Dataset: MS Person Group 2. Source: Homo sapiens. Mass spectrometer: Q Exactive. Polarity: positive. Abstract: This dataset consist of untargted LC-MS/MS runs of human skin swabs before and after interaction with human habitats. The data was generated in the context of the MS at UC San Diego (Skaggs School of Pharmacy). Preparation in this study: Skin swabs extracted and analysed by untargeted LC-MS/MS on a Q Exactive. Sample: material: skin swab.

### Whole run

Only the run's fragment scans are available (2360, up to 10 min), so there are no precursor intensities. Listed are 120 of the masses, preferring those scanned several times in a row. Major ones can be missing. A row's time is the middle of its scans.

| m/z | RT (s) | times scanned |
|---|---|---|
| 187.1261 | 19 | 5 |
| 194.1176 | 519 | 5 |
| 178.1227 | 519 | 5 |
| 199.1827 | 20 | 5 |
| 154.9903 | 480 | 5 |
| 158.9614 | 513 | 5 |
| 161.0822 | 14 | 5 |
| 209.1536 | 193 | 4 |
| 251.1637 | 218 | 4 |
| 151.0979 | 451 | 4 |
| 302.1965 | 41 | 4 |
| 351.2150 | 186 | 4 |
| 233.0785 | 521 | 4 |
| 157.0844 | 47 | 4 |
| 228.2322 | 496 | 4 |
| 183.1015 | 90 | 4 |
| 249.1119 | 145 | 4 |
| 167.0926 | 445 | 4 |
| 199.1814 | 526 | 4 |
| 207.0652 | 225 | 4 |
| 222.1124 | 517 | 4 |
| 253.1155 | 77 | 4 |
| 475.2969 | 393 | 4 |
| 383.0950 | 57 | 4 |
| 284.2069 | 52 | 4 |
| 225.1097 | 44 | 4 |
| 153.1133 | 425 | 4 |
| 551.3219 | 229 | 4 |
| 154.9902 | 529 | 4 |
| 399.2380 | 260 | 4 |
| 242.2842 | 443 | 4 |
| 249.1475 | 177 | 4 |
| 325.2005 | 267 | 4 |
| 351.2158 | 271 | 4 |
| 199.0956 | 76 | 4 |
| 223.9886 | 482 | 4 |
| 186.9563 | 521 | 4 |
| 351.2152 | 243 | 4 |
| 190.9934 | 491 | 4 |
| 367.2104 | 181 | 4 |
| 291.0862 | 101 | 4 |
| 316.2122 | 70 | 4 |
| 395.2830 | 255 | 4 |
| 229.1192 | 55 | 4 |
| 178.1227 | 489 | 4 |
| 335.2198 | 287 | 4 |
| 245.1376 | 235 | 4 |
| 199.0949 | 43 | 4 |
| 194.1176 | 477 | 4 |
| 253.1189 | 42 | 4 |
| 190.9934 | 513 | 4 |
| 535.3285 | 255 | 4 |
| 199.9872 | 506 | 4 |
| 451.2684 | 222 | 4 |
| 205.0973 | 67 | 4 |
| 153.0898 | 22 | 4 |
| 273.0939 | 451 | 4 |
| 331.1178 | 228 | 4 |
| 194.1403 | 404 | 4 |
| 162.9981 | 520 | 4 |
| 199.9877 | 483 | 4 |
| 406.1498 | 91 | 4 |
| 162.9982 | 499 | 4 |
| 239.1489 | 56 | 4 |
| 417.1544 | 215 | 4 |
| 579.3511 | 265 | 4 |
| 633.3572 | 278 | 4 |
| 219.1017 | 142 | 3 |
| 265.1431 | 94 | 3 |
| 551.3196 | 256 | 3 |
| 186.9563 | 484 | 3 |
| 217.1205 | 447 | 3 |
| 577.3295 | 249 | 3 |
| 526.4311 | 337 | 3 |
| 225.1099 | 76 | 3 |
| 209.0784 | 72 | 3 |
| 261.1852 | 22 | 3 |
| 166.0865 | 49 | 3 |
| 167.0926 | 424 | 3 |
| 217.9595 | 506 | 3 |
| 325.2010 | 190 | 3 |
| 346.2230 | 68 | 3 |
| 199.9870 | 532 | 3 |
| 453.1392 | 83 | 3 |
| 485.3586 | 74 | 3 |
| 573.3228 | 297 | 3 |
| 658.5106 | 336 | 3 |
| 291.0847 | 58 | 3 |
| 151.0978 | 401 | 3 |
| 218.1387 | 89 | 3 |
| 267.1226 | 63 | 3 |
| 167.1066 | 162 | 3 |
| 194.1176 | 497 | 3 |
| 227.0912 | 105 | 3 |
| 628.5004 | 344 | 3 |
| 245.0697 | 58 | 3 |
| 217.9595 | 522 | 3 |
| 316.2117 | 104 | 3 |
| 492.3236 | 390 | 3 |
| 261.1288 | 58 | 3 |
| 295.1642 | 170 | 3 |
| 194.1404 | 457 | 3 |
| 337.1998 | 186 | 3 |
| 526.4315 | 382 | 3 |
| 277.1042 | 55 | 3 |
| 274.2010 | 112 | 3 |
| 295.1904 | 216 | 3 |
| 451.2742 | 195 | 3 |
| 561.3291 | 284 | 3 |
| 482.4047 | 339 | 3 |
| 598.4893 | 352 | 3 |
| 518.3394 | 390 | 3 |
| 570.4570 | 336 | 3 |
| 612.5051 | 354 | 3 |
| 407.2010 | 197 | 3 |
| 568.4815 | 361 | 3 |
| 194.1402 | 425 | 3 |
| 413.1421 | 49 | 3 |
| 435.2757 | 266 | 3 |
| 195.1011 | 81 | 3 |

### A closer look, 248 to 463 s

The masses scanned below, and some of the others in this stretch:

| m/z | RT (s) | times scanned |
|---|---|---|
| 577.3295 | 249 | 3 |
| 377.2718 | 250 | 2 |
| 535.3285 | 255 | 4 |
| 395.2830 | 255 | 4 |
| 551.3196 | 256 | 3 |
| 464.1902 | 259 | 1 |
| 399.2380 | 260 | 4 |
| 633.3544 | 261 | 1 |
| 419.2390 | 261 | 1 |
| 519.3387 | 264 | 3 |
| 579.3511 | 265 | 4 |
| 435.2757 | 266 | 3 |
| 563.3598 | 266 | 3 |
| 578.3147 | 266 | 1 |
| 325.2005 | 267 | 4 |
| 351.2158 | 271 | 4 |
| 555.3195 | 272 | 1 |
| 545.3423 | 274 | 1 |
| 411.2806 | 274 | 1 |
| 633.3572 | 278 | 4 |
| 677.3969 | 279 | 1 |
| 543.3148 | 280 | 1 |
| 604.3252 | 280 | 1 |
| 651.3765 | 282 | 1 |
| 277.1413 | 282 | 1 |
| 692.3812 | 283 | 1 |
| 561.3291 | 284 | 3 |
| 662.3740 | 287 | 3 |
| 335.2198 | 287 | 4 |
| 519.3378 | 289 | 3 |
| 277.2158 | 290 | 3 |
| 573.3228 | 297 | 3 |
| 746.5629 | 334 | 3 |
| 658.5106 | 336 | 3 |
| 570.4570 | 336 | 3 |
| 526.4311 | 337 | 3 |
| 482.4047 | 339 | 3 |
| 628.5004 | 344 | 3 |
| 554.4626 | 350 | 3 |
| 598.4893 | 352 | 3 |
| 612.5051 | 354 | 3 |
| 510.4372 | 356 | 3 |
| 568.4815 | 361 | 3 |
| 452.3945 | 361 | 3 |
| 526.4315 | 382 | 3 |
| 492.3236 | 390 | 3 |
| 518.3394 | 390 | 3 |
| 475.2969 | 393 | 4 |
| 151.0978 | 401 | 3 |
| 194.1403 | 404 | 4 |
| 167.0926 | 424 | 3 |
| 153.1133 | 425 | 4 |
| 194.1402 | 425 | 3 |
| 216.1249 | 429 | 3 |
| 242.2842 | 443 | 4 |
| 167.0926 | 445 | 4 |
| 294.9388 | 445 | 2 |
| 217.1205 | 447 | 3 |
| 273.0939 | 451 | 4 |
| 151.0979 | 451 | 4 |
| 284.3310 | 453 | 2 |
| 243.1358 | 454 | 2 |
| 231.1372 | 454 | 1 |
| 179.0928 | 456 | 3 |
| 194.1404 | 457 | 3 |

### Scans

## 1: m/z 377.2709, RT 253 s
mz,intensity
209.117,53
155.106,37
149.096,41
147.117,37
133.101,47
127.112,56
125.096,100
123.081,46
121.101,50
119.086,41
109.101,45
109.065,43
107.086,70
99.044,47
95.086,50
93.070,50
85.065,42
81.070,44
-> Candidate ion formulas, none certain: C20H41O4S+, score 0.86. If right, neutral C20H40O4S, [M+H]+. Assuming C20H41O4S+: assigned ions: 155.106 C9H15O2+, 149.096 C10H13O+, 147.117 C11H15+, 133.101 C10H13+, 127.112 C8H15O+, 119.086 C9H11+, 109.101 C8H13+, 109.065 C7H9O+, 107.086 C8H11+, 99.044 C5H7O2+, 95.086 C7H11+, 93.070 C7H9+, 85.065 C5H9O+, 81.070 C6H9+. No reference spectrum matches.

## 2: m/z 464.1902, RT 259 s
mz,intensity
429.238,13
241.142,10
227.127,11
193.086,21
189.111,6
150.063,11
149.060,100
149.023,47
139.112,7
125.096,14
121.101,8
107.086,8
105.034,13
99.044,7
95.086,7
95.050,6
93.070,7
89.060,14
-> Ion C23H30NO9+, likely [M+NH4]+ of C23H26O9; structure open.
Fragment ions: 89.060 = C4H9O2+; 93.070 = C7H9+; 95.050 = C6H7O+; 95.086 = C7H11+; 99.044 = C5H7O2+; 105.034 = C7H5O+; 107.086 = C8H11+; 139.112 = C9H15O+; 149.023 = C8H5O3+; 149.060 = C9H9O2+; 193.086 = C11H13O3+; 227.127 = C12H19O4+

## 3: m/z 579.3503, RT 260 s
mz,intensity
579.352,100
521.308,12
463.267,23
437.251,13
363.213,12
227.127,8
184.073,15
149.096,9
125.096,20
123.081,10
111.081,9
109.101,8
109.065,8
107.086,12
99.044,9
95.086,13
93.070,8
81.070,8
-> Candidate ion formulas, none certain: C30H52NaO9+, score 0.63. If right, neutral C30H52O9, [M+Na]+. Assuming C30H52NaO9+: assigned ions: 521.308 C27H46NaO8+, 463.267 C24H40NaO7+, 437.251 C22H38NaO7+, 363.213 C19H32NaO5+, 227.127 C12H19O4+, 149.096 C10H13O+, 111.081 C7H11O+, 109.101 C8H13+, 109.065 C7H9O+, 107.086 C8H11+, 99.044 C5H7O2+, 95.086 C7H11+, 93.070 C7H9+, 81.070 C6H9+. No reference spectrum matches.

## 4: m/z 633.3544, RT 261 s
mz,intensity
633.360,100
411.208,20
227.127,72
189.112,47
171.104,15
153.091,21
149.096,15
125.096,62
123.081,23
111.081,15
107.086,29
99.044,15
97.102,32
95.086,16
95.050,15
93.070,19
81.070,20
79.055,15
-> Fragments with one fitting formula: 149.096 C10H13O+, 111.081 C7H11O+, 107.086 C8H11+, 99.044 C5H7O2+, 97.102 C7H13+, 95.086 C7H11+, 95.050 C6H7O+, 93.070 C7H9+, 81.070 C6H9+, 79.055 C6H7+. No formula scored well. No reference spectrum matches.

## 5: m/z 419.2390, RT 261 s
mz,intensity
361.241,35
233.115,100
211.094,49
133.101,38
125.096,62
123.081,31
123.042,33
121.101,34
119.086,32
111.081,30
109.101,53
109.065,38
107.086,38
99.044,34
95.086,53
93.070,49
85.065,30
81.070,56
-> Fragments with one fitting formula: 133.101 C10H13+, 119.086 C9H11+, 111.081 C7H11O+, 109.101 C8H13+, 109.065 C7H9O+, 107.086 C8H11+, 99.044 C5H7O2+, 95.086 C7H11+, 93.070 C7H9+, 85.065 C5H9O+, 81.070 C6H9+. No formula scored well. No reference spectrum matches. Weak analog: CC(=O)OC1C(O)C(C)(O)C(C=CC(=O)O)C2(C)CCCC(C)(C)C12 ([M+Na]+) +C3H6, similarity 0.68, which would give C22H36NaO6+.

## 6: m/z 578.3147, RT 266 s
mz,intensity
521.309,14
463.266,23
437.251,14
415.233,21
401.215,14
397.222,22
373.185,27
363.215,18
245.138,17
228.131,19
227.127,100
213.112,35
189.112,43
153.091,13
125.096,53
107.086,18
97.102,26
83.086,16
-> Best ion formula, uncertain: C27H48NO12+.
Fragment ions: 83.086 = C6H11+; 97.102 = C7H13+; 107.086 = C8H11+; 153.091 = C9H13O2+; 189.112 = C9H17O4+; 213.112 = C11H17O4+; 227.127 = C12H19O4+; 245.138 = C12H21O5+; 373.185 = C18H29O8+; 397.222 = C21H33O7+; 415.233 = C21H35O8+

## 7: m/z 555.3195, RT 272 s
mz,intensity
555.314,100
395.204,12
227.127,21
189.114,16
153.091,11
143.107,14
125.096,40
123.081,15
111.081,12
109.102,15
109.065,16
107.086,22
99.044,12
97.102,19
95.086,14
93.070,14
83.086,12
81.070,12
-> Fragments with one fitting formula: 143.107 C8H15O2+, 111.081 C7H11O+, 109.102 C8H13+, 109.065 C7H9O+, 107.086 C8H11+, 99.044 C5H7O2+, 97.102 C7H13+, 95.086 C7H11+, 93.070 C7H9+, 83.086 C6H11+, 81.070 C6H9+. No formula scored well. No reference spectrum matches.

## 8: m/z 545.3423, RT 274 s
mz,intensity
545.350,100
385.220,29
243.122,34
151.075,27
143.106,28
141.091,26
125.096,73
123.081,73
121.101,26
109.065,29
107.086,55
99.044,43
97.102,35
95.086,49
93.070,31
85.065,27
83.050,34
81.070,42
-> Fragments with one fitting formula: 141.091 C8H13O2+, 109.065 C7H9O+, 107.086 C8H11+, 99.044 C5H7O2+, 97.102 C7H13+, 95.086 C7H11+, 93.070 C7H9+, 85.065 C5H9O+, 83.050 C5H7O+, 81.070 C6H9+. Candidate ion formulas, none certain: C27H49N2O9+, score 0.25. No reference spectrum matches.

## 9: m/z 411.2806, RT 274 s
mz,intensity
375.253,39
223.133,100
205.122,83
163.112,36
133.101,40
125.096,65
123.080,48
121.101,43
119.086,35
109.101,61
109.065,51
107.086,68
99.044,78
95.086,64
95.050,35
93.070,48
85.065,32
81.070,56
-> Fragments with one fitting formula: 133.101 C10H13+, 119.086 C9H11+, 109.101 C8H13+, 109.065 C7H9O+, 107.086 C8H11+, 99.044 C5H7O2+, 95.086 C7H11+, 95.050 C6H7O+, 93.070 C7H9+, 85.065 C5H9O+, 81.070 C6H9+. No formula scored well. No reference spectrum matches.

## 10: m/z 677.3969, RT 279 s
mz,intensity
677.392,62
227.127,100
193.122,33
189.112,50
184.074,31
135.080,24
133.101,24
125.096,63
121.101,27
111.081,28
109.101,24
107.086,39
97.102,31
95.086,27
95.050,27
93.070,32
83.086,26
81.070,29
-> Fragments with one fitting formula: 133.101 C10H13+, 111.081 C7H11O+, 109.101 C8H13+, 107.086 C8H11+, 97.102 C7H13+, 95.086 C7H11+, 95.050 C6H7O+, 93.070 C7H9+, 83.086 C6H11+, 81.070 C6H9+. Candidate ion formulas, none certain: C41H58O6P+, score 0.22; C30H61O16+, score 0.10. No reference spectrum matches.

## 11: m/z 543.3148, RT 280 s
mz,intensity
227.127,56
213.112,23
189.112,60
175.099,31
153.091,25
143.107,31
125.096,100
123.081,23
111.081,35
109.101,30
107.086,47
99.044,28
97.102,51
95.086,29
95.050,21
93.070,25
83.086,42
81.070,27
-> Best ion formula, uncertain: C28H47O10+.
Fragment ions: 81.070 = C6H9+; 83.086 = C6H11+; 93.070 = C7H9+; 95.050 = C6H7O+; 95.086 = C7H11+; 97.102 = C7H13+; 99.044 = C5H7O2+; 107.086 = C8H11+; 109.101 = C8H13+; 111.081 = C7H11O+; 143.107 = C8H15O2+; 153.091 = C9H13O2+; 189.112 = C9H17O4+; 213.112 = C11H17O4+; 227.127 = C12H19O4+

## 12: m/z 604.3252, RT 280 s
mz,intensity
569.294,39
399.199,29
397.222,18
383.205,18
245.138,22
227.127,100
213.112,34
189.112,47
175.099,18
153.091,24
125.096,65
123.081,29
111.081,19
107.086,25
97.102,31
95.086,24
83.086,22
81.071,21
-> Fragments with one fitting formula: 111.081 C7H11O+, 107.086 C8H11+, 97.102 C7H13+, 95.086 C7H11+, 83.086 C6H11+, 81.071 C6H9+. Candidate ion formulas, none certain: C36H46NO7+, score 0.09. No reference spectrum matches.

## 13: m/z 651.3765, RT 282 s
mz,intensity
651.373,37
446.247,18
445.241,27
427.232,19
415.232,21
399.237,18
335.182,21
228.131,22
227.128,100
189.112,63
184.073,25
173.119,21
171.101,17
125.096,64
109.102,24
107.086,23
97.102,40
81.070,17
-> Best ion formula, uncertain: C31H56NO13+. What was isolated is the M+1 isotope of that ion.

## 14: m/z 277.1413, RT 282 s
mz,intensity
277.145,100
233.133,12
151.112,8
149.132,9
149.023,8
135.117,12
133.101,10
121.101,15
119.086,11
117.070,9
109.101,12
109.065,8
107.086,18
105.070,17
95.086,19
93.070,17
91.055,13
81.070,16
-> Fragments with one fitting formula: 151.112 C10H15O+, 149.132 C11H17+, 135.117 C10H15+, 133.101 C10H13+, 119.086 C9H11+, 109.101 C8H13+, 109.065 C7H9O+, 107.086 C8H11+, 105.070 C8H9+, 95.086 C7H11+, 93.070 C7H9+, 91.055 C7H7+, 81.070 C6H9+. No formula scored well. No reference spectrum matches. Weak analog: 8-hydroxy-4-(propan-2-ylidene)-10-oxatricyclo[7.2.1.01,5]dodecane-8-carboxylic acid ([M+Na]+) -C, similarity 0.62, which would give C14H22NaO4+.

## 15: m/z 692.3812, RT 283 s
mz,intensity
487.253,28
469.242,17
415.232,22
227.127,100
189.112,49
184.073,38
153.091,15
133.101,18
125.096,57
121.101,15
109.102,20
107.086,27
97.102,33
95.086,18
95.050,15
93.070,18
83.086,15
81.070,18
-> Fragments with one fitting formula: 133.101 C10H13+, 109.102 C8H13+, 107.086 C8H11+, 97.102 C7H13+, 95.086 C7H11+, 95.050 C6H7O+, 93.070 C7H9+, 83.086 C6H11+, 81.070 C6H9+. No formula scored well. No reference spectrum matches.

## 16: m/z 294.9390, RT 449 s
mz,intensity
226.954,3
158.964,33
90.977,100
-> Likely salt cluster ion.

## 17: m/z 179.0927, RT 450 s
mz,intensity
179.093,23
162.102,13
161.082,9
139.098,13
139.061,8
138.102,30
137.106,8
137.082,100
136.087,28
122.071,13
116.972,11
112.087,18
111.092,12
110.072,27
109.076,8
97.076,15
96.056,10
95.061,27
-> Ion C8H11N4O+, likely [M+H]+ of C8H10N4O; structure open.
Fragment ions: 95.061 = C5H7N2+; 96.056 = C4H6N3+; 97.076 = C5H9N2+; 109.076 = C6H9N2+; 110.072 = C5H8N3+; 111.092 = C6H11N2+; 112.087 = C5H10N3+; 122.071 = C6H8N3+; 136.087 = C7H10N3+; 137.082 = C6H9N4+; 139.061 = C5H7N4O+; 161.082 = C8H9N4+; 179.093 = C8H11N4O+ precursor

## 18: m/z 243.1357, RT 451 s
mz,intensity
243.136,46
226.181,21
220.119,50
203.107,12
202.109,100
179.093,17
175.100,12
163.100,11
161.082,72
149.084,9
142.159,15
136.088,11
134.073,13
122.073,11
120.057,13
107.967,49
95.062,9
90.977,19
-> Composition C12H15N6+; not identified further. This ion alone may not settle the call.

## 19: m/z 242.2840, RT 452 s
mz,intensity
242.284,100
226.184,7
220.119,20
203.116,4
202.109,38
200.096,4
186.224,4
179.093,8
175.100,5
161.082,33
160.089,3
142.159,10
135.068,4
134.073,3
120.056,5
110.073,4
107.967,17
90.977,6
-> Best ion formula, uncertain: C16H36N+.

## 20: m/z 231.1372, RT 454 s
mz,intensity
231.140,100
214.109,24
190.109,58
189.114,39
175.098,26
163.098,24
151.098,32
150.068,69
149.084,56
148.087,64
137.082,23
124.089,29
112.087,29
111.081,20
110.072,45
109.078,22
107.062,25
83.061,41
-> Fragments with one fitting formula: 163.098 C8H11N4+, 151.098 C7H11N4+, 148.087 C8H10N3+, 137.082 C6H9N4+, 112.087 C5H10N3+, 111.081 C7H11O+, 110.072 C5H8N3+, 83.061 C4H7N2+. No formula scored well. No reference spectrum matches.

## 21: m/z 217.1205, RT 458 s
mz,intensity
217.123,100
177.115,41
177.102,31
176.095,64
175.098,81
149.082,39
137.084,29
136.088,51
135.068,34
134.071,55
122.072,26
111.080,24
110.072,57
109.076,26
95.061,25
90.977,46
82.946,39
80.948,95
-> Fragments with one fitting formula: 134.071 C7H8N3+, 122.072 C6H8N3+, 110.072 C5H8N3+, 109.076 C6H9N2+, 95.061 C5H7N2+. No formula scored well. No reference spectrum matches.

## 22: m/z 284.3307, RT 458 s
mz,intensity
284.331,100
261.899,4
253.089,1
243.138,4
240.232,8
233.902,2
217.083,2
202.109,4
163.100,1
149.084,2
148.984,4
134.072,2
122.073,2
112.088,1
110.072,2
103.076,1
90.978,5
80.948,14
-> Best ion formula, uncertain: C19H42N+. A better scan would help confirm this.

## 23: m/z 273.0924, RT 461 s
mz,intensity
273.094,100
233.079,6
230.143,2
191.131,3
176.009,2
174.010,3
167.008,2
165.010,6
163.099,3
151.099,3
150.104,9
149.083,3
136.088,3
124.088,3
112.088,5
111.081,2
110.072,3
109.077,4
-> Fragments with one fitting formula: 111.081 C7H11O+. No formula scored well. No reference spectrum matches.

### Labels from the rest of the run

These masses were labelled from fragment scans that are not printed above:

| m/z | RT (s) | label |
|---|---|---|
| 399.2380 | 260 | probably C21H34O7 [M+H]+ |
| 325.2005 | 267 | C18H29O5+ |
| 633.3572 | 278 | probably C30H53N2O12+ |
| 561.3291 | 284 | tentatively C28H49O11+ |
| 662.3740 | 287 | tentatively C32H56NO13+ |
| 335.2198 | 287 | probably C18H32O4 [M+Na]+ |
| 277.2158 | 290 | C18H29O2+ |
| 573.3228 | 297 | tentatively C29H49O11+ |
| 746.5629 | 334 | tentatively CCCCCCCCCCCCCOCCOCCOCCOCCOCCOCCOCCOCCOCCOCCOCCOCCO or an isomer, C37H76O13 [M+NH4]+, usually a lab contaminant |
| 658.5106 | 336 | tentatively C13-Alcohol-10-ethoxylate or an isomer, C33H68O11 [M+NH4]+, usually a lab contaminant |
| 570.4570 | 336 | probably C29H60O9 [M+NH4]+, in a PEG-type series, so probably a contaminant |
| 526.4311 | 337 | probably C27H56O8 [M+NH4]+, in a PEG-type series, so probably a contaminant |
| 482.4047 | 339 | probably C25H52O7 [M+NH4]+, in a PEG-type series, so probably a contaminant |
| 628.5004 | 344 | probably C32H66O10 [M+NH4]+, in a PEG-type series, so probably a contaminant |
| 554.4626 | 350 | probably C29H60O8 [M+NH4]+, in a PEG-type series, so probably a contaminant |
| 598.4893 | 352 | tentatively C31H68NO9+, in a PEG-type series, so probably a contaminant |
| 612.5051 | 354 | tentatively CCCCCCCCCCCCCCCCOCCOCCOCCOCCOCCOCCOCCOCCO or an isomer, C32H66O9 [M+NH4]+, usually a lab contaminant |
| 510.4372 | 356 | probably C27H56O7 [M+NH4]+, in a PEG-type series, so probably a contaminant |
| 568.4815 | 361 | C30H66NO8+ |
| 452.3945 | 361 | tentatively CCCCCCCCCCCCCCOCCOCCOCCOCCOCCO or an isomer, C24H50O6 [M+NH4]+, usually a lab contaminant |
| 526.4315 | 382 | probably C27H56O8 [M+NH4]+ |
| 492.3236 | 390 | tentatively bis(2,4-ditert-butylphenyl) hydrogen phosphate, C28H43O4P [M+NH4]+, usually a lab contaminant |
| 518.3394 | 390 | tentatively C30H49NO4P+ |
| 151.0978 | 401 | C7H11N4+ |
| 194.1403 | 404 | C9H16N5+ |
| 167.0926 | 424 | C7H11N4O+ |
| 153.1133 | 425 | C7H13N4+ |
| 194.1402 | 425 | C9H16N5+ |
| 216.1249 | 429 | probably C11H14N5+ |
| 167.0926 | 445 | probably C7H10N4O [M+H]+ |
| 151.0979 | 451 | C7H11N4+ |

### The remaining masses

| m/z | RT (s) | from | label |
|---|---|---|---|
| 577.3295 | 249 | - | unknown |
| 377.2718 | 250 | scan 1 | unknown |
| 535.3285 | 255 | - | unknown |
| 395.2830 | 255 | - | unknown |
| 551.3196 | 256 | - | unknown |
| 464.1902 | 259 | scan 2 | probably C23H26O9 [M+NH4]+ |
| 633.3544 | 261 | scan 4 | unknown |
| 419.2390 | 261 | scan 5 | unknown |
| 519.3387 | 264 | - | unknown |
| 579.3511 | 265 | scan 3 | unknown |
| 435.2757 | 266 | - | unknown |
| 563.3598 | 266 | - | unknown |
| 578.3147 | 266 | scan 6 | tentatively C27H48NO12+ |
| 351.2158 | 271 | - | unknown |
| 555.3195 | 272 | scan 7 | unknown |
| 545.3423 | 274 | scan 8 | unknown |
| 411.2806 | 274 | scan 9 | unknown |
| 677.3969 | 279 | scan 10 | unknown |
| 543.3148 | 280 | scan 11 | tentatively C28H47O10+ |
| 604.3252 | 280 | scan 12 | unknown |
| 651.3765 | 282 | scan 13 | perhaps an isotope peak of C31H56NO13+ |
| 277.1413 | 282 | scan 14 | unknown |
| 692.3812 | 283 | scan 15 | unknown |
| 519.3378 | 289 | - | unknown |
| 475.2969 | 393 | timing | probably [M+H]+ of the molecule that gives 492.3236 (C28H43O4P), usually a lab contaminant |
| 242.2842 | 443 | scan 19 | tentatively C16H36N+ |
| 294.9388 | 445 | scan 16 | probably a salt cluster ion |
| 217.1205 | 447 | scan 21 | unknown |
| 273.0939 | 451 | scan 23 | unknown |
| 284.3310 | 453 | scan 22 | tentatively C19H42N+ |
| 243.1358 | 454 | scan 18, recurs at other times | probably C12H15N6+ (perhaps background, or a peak's tail) |
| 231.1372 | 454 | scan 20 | unknown |
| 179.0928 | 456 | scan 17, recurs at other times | probably C8H10N4O [M+H]+ (perhaps background, or a peak's tail) |
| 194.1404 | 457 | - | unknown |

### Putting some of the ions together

- At 390 s, 2 masses probably come from one molecule, tentatively bis(2,4-ditert-butylphenyl) hydrogen phosphate (C28H43O4P), usually a lab contaminant: 492.3236 [M+NH4]+ and 475.2969 [M+H]+.